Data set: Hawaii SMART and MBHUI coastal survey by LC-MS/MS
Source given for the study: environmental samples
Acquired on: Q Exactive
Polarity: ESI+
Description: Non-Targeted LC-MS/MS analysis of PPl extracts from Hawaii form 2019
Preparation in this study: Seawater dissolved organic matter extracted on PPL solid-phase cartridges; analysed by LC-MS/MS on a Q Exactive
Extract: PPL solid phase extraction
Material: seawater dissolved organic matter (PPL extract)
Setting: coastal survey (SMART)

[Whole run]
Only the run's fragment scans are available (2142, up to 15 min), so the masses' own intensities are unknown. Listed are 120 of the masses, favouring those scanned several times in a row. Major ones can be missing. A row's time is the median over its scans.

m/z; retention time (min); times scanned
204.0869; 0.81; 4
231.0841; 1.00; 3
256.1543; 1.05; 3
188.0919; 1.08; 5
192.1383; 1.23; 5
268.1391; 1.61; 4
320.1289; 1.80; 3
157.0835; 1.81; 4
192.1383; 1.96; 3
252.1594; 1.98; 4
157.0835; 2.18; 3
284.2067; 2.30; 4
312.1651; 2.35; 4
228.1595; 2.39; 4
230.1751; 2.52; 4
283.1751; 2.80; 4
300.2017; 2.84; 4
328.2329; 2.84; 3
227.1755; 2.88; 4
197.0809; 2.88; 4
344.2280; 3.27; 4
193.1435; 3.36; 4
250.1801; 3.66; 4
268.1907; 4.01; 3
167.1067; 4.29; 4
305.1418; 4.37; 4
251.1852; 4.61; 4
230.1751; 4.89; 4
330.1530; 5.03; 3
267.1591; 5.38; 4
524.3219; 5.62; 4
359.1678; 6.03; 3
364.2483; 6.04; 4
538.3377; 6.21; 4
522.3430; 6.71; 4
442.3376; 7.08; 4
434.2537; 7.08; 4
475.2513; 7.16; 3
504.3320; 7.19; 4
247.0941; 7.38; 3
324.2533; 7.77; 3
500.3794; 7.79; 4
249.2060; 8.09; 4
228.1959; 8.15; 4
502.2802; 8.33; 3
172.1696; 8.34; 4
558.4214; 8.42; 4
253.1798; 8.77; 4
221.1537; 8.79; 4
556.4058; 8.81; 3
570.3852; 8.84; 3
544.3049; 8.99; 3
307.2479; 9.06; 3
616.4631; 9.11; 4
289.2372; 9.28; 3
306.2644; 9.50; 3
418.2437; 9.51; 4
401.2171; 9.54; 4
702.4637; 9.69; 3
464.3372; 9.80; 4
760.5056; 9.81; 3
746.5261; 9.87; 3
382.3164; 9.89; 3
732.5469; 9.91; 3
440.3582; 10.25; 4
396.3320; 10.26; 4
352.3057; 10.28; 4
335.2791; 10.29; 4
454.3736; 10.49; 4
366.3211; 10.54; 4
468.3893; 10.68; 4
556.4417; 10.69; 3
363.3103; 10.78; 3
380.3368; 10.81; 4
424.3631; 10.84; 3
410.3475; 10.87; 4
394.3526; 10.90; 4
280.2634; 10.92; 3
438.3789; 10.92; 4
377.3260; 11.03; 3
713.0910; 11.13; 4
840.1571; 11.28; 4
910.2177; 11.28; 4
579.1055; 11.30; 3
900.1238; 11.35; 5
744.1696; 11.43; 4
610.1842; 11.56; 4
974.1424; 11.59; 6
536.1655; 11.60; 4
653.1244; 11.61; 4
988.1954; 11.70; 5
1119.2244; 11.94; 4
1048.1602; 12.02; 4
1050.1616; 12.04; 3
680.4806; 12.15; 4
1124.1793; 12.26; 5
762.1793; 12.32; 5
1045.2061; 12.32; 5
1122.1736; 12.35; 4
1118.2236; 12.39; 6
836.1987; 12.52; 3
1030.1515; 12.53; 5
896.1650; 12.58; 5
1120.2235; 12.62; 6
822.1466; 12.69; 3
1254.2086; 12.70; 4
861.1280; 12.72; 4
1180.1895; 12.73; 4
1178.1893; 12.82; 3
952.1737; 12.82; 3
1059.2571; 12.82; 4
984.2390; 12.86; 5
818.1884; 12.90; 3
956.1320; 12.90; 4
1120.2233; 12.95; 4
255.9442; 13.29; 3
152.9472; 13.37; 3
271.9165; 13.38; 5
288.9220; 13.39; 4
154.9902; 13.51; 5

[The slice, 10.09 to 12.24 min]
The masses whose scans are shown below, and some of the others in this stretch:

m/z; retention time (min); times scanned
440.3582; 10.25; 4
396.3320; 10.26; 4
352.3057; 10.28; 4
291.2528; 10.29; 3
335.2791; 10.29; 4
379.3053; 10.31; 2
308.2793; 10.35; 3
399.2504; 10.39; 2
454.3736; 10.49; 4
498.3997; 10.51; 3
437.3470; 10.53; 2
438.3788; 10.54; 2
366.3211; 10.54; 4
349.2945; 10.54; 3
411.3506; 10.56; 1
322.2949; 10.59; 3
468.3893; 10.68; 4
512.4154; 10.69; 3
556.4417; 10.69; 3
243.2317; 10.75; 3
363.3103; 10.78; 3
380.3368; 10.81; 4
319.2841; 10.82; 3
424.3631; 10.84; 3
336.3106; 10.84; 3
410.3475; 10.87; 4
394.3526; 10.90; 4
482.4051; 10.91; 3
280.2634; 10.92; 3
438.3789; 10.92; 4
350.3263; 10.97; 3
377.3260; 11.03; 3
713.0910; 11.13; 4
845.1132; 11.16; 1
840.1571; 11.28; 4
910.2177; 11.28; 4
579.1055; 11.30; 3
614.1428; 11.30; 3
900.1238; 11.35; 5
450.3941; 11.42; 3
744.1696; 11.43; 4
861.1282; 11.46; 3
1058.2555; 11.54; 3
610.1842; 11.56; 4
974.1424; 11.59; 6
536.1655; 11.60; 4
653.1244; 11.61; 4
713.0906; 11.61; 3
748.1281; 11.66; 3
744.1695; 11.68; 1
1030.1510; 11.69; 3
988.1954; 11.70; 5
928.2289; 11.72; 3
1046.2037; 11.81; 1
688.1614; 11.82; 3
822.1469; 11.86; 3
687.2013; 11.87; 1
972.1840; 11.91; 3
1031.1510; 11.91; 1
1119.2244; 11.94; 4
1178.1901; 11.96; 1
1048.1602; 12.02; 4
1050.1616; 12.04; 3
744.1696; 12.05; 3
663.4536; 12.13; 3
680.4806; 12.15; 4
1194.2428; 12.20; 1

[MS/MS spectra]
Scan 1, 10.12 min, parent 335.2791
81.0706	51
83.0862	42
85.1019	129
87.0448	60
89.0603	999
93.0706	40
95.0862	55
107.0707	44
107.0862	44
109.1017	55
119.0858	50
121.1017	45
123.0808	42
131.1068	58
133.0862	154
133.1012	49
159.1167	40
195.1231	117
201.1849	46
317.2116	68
Ion C18H39O5+, likely [M+H]+ of C18H38O5; structure open. Confidence 0.94. Likely class: Organooxygen compounds.
Assigned peaks:
81.0706 C6H9+
83.0862 C6H11+
85.1019 C6H13+
87.0448 C4H7O2+
93.0706 C7H9+
95.0862 C7H11+
107.0707 C4H11O3+
107.0862 C8H11+
109.1017 C8H13+
119.0858 C9H11+
121.1017 C9H13+
123.0808 C8H11O+
131.1068 C7H15O2+
133.1012 C10H13+
159.1167 C12H15+
195.1231 C8H19O5+
201.1849 C12H25O2+

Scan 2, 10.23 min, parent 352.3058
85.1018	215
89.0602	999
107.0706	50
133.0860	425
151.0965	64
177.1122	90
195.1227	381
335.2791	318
Comes out with scan 1, and together they fit one molecule, C18H38O5, as [M+H]+ there and [M+NH4]+ here. The ion is then C18H42NO5+.
Assigned peaks:
85.1018 C6H13+
107.0706 C4H11O3+
151.0965 C6H15O4+
195.1227 C8H19O5+
335.2791 C18H39O5+ (NH3 lost)
Structure candidates for C18H38O5 [M+NH4]+, most likely first:
2-[2-[2-(2-decoxyethoxy)ethoxy]ethoxy]ethanol, CCCCCCCCCCOCCOCCOCCOCCO: 37%
2-[2-[2-[2-(8-methylnonoxy)ethoxy]ethoxy]ethoxy]ethanol, CC(C)CCCCCCCOCCOCCOCCOCCO: 5%
none of these: 58%

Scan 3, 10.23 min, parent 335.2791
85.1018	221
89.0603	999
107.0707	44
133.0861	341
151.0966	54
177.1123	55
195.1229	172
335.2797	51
Composition C18H39O5+; not identified further. Confidence 1.00. Likely class: Organooxygen compounds.
Assigned peaks:
85.1018 C6H13+
107.0707 C4H11O3+
151.0966 C6H15O4+
195.1229 C8H19O5+
335.2797 precursor

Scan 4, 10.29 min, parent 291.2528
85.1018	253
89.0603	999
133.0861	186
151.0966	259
Composition C16H35O4+; not identified further. Confidence 1.00. Likely class: Organooxygen compounds.
Assigned peaks:
85.1018 C6H13+
151.0966 C6H15O4+

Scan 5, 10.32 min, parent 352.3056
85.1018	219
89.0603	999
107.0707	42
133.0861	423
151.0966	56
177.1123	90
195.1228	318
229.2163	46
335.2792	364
This mass peaks at the same time as that of scan 1, and together they fit one molecule, C18H38O5, as [M+H]+ there and [M+NH4]+ here. So this ion is probably C18H42NO5+.
Assigned peaks:
85.1018 C6H13+
107.0707 C4H11O3+
151.0966 C6H15O4+
195.1228 C8H19O5+
335.2792 C18H39O5+ (NH3 lost)
Structure candidates for C18H38O5 [M+NH4]+, most likely first:
2-[2-[2-(2-decoxyethoxy)ethoxy]ethoxy]ethanol, CCCCCCCCCCOCCOCCOCCOCCO: 37%
2-[2-[2-[2-(8-methylnonoxy)ethoxy]ethoxy]ethoxy]ethanol, CC(C)CCCCCCCOCCOCCOCCOCCO: 5%
none of these: 58%

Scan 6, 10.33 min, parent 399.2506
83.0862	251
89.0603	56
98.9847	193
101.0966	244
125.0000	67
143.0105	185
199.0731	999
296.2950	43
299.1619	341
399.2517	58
C18H39O7P, seen as [M+H]+. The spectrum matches Tri(butoxyethyl)phosphate, CCCCOCCOP(=O)(OCCOCCCC)OCCOCCCC (MSI level 2). Class: Organic acids and derivatives > Organic phosphoric acids and derivatives.
Assigned peaks:
83.0862 C6H11+
98.9847 H4O4P+
101.0966 C6H13O+
125.0000 C2H6O4P+
143.0105 C2H8O5P+
199.0731 C6H16O5P+
299.1619 C12H28O6P+
399.2517 precursor

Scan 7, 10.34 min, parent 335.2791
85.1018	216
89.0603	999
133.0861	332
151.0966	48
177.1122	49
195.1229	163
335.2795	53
Composition C18H39O5+; not identified further. Confidence 1.00. Likely class: Organooxygen compounds.
Assigned peaks:
85.1018 C6H13+
151.0966 C6H15O4+
195.1229 C8H19O5+
335.2795 precursor

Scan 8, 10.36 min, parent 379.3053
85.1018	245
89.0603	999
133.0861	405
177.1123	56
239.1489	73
Composition C20H43O6+; not identified further. Confidence 1.00. Likely class: Organooxygen compounds.
Assigned peaks:
85.1018 C6H13+
89.0603 C4H9O2+
133.0861 C6H13O3+
177.1123 C8H17O4+
239.1489 C10H23O6+

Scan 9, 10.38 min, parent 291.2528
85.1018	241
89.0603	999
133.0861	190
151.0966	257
Composition C16H35O4+; not identified further. Confidence 1.00. Likely class: Organooxygen compounds.
Assigned peaks:
85.1018 C6H13+
151.0966 C6H15O4+

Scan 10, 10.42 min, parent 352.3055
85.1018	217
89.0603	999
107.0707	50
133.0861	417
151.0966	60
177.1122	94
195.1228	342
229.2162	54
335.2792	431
This mass peaks at the same time as that of scan 1, and together they fit one molecule, C18H38O5, as [M+H]+ there and [M+NH4]+ here. So this ion is probably C18H42NO5+.
Assigned peaks:
85.1018 C6H13+
107.0707 C4H11O3+
151.0966 C6H15O4+
195.1228 C8H19O5+
335.2792 C18H39O5+ (NH3 lost)
Structure candidates for C18H38O5 [M+NH4]+, most likely first:
2-[2-[2-(2-decoxyethoxy)ethoxy]ethoxy]ethanol, CCCCCCCCCCOCCOCCOCCOCCO: 37%
2-[2-[2-[2-(8-methylnonoxy)ethoxy]ethoxy]ethoxy]ethanol, CC(C)CCCCCCCOCCOCCOCCOCCO: 5%
none of these: 58%

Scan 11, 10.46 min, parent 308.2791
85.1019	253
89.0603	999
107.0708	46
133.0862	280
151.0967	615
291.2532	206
[M+NH4]+ of C16H34O4; a weak lead is 2-[2-(2-decoxyethoxy)ethoxy]ethanol, CCCCCCCCCCOCCOCCOCCO or something close to it. Confidence 0.56. Likely class: Organooxygen compounds.
Assigned peaks:
85.1019 C6H13+
107.0708 C4H11O3+
151.0967 C6H15O4+
291.2532 C16H35O4+ (NH3 lost)

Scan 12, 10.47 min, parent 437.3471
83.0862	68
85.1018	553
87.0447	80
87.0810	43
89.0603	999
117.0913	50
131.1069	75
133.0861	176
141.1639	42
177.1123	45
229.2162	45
Composition C23H49O7+; not identified further. Confidence 1.00. Likely class: Organooxygen compounds.
Assigned peaks:
83.0862 C6H11+
85.1018 C6H13+
87.0447 C4H7O2+
87.0810 C5H11O+
89.0603 C4H9O2+
117.0913 C6H13O2+
131.1069 C7H15O2+
133.0861 C6H13O3+
141.1639 C10H21+
177.1123 C8H17O4+
229.2162 C14H29O2+

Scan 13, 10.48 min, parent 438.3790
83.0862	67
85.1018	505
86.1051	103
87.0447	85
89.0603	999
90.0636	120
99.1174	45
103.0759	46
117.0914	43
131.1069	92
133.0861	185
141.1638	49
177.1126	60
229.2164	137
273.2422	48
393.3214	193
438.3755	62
Ion C23H52NO6+, likely [M+NH4]+ of C23H48O6; structure open. Confidence 0.97.
Assigned peaks:
83.0862 C6H11+
85.1018 C6H13+
87.0447 C4H7O2+
99.1174 C7H15+
103.0759 C5H11O2+
117.0914 C6H13O2+
131.1069 C7H15O2+
141.1638 C10H21+
229.2164 C14H29O2+
393.3214 C21H45O6+ (C2H7N lost)
438.3755 precursor

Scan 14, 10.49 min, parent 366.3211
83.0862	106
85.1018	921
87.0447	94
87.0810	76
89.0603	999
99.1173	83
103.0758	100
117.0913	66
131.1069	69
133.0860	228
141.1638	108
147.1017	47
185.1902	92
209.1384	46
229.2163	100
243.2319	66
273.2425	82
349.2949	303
Ion C19H44NO5+, likely [M+NH4]+ of C19H40O5; structure open. Confidence 0.99. Likely class: Organooxygen compounds.
Assigned peaks:
83.0862 C6H11+
85.1018 C6H13+
87.0447 C4H7O2+
87.0810 C5H11O+
99.1173 C7H15+
103.0758 C5H11O2+
117.0913 C6H13O2+
131.1069 C7H15O2+
141.1638 C10H21+
147.1017 C7H15O3+
185.1902 C12H25O+
209.1384 C9H21O5+
273.2425 C16H33O3+
349.2949 C19H41O5+ (NH3 lost)

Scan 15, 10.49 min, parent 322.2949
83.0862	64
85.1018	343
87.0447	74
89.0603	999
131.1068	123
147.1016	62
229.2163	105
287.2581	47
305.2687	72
Ion C17H40NO4+, likely [M+NH4]+ of C17H36O4; structure open. Confidence 0.99. Likely class: Organooxygen compounds.
Assigned peaks:
83.0862 C6H11+
85.1018 C6H13+
87.0447 C4H7O2+
131.1068 C7H15O2+
147.1016 C7H15O3+
229.2163 C14H29O2+
287.2581 C17H35O3+ (H2O + NH3 lost)
305.2687 C17H37O4+ (NH3 lost)
Structure candidates for C17H36O4 [M+NH4]+, most likely first:
CCCCCCCCCCOCCOCCOCC(C)O (in silico): 16%
none of these: 84%

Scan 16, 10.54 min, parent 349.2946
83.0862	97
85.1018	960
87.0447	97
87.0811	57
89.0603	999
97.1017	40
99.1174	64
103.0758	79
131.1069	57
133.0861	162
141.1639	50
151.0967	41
Comes out with scan 14, and together they fit one molecule, C19H40O5, as [M+NH4]+ there and [M+H]+ here. The ion is then C19H41O5+.
Assigned peaks:
83.0862 C6H11+
85.1018 C6H13+
87.0447 C4H7O2+
87.0811 C5H11O+
97.1017 C7H13+
99.1174 C7H15+
103.0758 C5H11O2+
131.1069 C7H15O2+
141.1639 C10H21+
151.0967 C6H15O4+

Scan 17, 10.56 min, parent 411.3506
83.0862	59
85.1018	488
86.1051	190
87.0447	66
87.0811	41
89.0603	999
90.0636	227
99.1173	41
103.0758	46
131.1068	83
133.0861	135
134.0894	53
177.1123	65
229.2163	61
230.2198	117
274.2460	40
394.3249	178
[M+NH4]+ of C21H44O6; a weak lead is 2-[2-[2-[2-(2-undecoxyethoxy)ethoxy]ethoxy]ethoxy]ethanol, CCCCCCCCCCCOCCOCCOCCOCCOCCO or something close to it. Confidence 0.60. Likely class: Organooxygen compounds. The selected precursor is its M+1 isotope peak.

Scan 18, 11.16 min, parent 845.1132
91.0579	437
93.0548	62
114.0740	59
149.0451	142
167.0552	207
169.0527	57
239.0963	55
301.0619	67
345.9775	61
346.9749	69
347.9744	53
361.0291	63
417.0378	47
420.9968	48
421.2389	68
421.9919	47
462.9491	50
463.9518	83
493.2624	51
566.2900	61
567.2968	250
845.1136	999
By mass alone: 149.0451 C5H9O5+, 93.0548 C3H9O3+.

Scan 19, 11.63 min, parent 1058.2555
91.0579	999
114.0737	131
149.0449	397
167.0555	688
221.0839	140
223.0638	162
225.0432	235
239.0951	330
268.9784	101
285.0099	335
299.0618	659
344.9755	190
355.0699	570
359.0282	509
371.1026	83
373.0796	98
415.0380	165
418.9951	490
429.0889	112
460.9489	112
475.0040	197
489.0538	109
Likely siloxane background ion. Confidence 0.95.

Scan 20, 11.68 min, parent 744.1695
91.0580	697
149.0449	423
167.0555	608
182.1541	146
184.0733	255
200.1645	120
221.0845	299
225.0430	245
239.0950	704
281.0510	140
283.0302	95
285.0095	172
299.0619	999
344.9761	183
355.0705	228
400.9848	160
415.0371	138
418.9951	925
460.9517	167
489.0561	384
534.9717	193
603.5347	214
By mass alone: 149.0449 C5H9O5+.

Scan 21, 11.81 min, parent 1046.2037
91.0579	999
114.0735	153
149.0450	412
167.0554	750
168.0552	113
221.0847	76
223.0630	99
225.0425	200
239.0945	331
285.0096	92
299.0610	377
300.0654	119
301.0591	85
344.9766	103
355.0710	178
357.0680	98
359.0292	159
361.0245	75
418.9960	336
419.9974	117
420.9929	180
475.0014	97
Likely siloxane background ion. Confidence 0.95.

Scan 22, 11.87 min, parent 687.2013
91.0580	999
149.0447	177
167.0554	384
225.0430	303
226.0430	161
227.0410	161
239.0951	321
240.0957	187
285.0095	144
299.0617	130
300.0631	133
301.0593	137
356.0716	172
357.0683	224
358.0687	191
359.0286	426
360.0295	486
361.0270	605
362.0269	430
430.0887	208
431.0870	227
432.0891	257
By mass alone: 149.0447 C5H9O5+.

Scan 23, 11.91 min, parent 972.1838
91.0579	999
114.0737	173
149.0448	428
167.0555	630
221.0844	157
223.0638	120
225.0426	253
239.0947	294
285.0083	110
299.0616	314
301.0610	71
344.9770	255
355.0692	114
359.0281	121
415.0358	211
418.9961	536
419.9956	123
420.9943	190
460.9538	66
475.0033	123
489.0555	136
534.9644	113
Likely siloxane background ion. Confidence 0.95.

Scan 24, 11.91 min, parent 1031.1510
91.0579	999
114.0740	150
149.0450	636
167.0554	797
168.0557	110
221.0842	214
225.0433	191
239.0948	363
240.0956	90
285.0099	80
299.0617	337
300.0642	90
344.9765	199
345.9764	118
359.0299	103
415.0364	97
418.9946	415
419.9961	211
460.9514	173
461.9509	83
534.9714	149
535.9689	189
By mass alone: 168.0557 C10H6N3+, 149.0450 C5H9O5+.

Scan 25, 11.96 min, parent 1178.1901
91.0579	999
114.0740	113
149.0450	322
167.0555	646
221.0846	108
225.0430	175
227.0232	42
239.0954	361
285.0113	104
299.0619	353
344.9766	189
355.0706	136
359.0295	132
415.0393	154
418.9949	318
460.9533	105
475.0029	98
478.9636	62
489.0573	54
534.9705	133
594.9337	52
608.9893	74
Likely siloxane background ion. Confidence 0.95.

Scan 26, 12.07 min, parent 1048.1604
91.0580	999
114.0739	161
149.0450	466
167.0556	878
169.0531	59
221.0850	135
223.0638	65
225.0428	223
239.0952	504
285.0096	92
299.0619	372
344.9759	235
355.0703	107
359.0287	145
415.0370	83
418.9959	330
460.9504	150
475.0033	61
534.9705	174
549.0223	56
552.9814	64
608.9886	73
Likely siloxane background ion. Confidence 0.95.

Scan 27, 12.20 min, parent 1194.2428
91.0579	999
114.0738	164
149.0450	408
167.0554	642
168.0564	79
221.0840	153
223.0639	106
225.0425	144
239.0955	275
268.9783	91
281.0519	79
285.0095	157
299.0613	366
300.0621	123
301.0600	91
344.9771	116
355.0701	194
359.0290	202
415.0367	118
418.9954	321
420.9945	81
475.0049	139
Likely siloxane background ion. Confidence 0.95.

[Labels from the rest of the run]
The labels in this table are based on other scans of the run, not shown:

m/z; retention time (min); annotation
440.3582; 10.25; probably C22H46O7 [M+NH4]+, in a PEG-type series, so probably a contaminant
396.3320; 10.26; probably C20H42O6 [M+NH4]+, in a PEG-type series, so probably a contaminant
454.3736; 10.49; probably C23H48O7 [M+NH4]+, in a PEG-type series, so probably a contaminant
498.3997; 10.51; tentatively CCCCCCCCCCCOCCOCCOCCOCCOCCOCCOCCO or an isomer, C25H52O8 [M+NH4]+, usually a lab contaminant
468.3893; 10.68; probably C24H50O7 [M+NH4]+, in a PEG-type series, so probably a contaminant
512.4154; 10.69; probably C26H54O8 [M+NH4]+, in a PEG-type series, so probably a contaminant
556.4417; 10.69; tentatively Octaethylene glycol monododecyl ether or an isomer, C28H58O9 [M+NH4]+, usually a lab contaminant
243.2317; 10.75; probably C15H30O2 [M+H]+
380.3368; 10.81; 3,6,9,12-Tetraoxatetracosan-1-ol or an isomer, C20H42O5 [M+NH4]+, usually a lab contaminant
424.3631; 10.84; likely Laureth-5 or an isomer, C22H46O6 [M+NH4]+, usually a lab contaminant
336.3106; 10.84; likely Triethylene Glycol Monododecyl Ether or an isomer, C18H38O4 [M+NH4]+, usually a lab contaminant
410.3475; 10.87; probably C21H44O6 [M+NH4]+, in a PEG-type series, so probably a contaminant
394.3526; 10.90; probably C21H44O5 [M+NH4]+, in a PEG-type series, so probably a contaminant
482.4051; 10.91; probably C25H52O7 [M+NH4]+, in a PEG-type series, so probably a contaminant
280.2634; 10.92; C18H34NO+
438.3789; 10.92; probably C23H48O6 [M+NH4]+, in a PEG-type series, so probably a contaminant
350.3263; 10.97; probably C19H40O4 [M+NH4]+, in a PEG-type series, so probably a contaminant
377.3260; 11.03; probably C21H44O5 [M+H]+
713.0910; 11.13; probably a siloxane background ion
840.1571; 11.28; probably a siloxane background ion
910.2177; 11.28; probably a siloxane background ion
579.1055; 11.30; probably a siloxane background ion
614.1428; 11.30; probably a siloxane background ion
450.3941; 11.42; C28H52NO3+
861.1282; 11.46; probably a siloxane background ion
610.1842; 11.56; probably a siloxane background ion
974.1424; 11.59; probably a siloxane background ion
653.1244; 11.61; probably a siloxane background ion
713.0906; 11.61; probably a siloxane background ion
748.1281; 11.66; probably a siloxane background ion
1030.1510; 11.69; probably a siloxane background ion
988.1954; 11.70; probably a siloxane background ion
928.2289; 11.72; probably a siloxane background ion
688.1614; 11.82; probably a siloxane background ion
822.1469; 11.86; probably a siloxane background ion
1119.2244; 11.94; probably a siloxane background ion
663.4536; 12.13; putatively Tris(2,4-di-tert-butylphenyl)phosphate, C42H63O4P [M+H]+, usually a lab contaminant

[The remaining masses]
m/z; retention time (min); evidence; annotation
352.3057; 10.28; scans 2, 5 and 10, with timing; probably [M+NH4]+ of the molecule that gives 335.2791 (C18H38O5), in a PEG-type series, so probably a contaminant
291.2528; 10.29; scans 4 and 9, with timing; probably [M+H]+ of the molecule that gives 308.2793 (tentatively 2-[2-(2-decoxyethoxy)ethoxy]ethanol or an isomer), usually a lab contaminant
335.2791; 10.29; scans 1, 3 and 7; probably C18H38O5 [M+H]+, in a PEG-type series, so probably a contaminant
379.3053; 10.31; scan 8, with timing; probably [M+H]+ of the molecule that gives 396.3320 (C20H42O6), in a PEG-type series, so probably a contaminant
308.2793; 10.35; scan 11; tentatively 2-[2-(2-decoxyethoxy)ethoxy]ethanol or an isomer, C16H34O4 [M+NH4]+, usually a lab contaminant
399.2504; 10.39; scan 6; putatively Tri(butoxyethyl)phosphate, C18H39O7P [M+H]+, usually a lab contaminant
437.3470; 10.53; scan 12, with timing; probably [M+H]+ of the molecule that gives 454.3736 (C23H48O7), in a PEG-type series, so probably a contaminant
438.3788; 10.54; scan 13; probably C23H48O6 [M+NH4]+, in a PEG-type series, so probably a contaminant
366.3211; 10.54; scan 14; probably C19H40O5 [M+NH4]+, in a PEG-type series, so probably a contaminant
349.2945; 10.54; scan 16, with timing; probably [M+H]+ of the molecule that gives 366.3211 (C19H40O5), in a PEG-type series, so probably a contaminant
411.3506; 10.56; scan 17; perhaps an isotope peak of C21H48NO6+
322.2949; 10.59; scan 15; probably C17H36O4 [M+NH4]+, in a PEG-type series, so probably a contaminant
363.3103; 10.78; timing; probably [M+H]+ of the molecule that gives 380.3368 (3,6,9,12-Tetraoxatetracosan-1-ol or an isomer), usually a lab contaminant
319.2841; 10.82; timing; probably [M+H]+ of the molecule that gives 336.3106 (likely Triethylene Glycol Monododecyl Ether or an isomer), usually a lab contaminant
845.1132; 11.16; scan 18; not assigned
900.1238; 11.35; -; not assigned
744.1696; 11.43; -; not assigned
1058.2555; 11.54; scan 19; probably a siloxane background ion
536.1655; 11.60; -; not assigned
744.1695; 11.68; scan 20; not assigned
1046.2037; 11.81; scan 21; probably a siloxane background ion
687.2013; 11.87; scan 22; not assigned
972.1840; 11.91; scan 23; probably a siloxane background ion
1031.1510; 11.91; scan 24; not assigned
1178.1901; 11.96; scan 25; probably a siloxane background ion
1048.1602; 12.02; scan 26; probably a siloxane background ion
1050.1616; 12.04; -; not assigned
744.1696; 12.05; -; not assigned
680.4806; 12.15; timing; probably [M+NH4]+ of the molecule that gives 663.4536 (putatively Tris(2,4-di-tert-butylphenyl)phosphate), usually a lab contaminant
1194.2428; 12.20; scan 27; probably a siloxane background ion

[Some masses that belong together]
- At 10.26 min, 2 masses probably come from one molecule, C20H42O6, in a PEG-type series, so probably a contaminant: 396.3320 [M+NH4]+ and 379.3053 [M+H]+.
- At 10.29 min, 2 masses probably come from one molecule, C18H38O5, in a PEG-type series, so probably a contaminant: 335.2791 [M+H]+ and 352.3057 [M+NH4]+.
- At 10.35 min, 2 masses probably come from one molecule, tentatively 2-[2-(2-decoxyethoxy)ethoxy]ethanol or an isomer (C16H34O4), usually a lab contaminant: 308.2793 [M+NH4]+ and 291.2528 [M+H]+.
- At 10.49 min, 2 masses probably come from one molecule, C23H48O7, in a PEG-type series, so probably a contaminant: 454.3736 [M+NH4]+ and 437.3470 [M+H]+.
- At 10.54 min, 2 masses probably come from one molecule, C19H40O5, in a PEG-type series, so probably a contaminant: 366.3211 [M+NH4]+ and 349.2945 [M+H]+.
- At 10.81 min, 2 masses probably come from one molecule, 3,6,9,12-Tetraoxatetracosan-1-ol or an isomer (C20H42O5), usually a lab contaminant: 380.3368 [M+NH4]+ and 363.3103 [M+H]+.
- At 10.84 min, 2 masses probably come from one molecule, likely Triethylene Glycol Monododecyl Ether or an isomer (C18H38O4), usually a lab contaminant: 336.3106 [M+NH4]+ and 319.2841 [M+H]+.
- At 12.13 min, 2 masses probably come from one molecule, putatively Tris(2,4-di-tert-butylphenyl)phosphate (C42H63O4P), usually a lab contaminant: 663.4536 [M+H]+ and 680.4806 [M+NH4]+.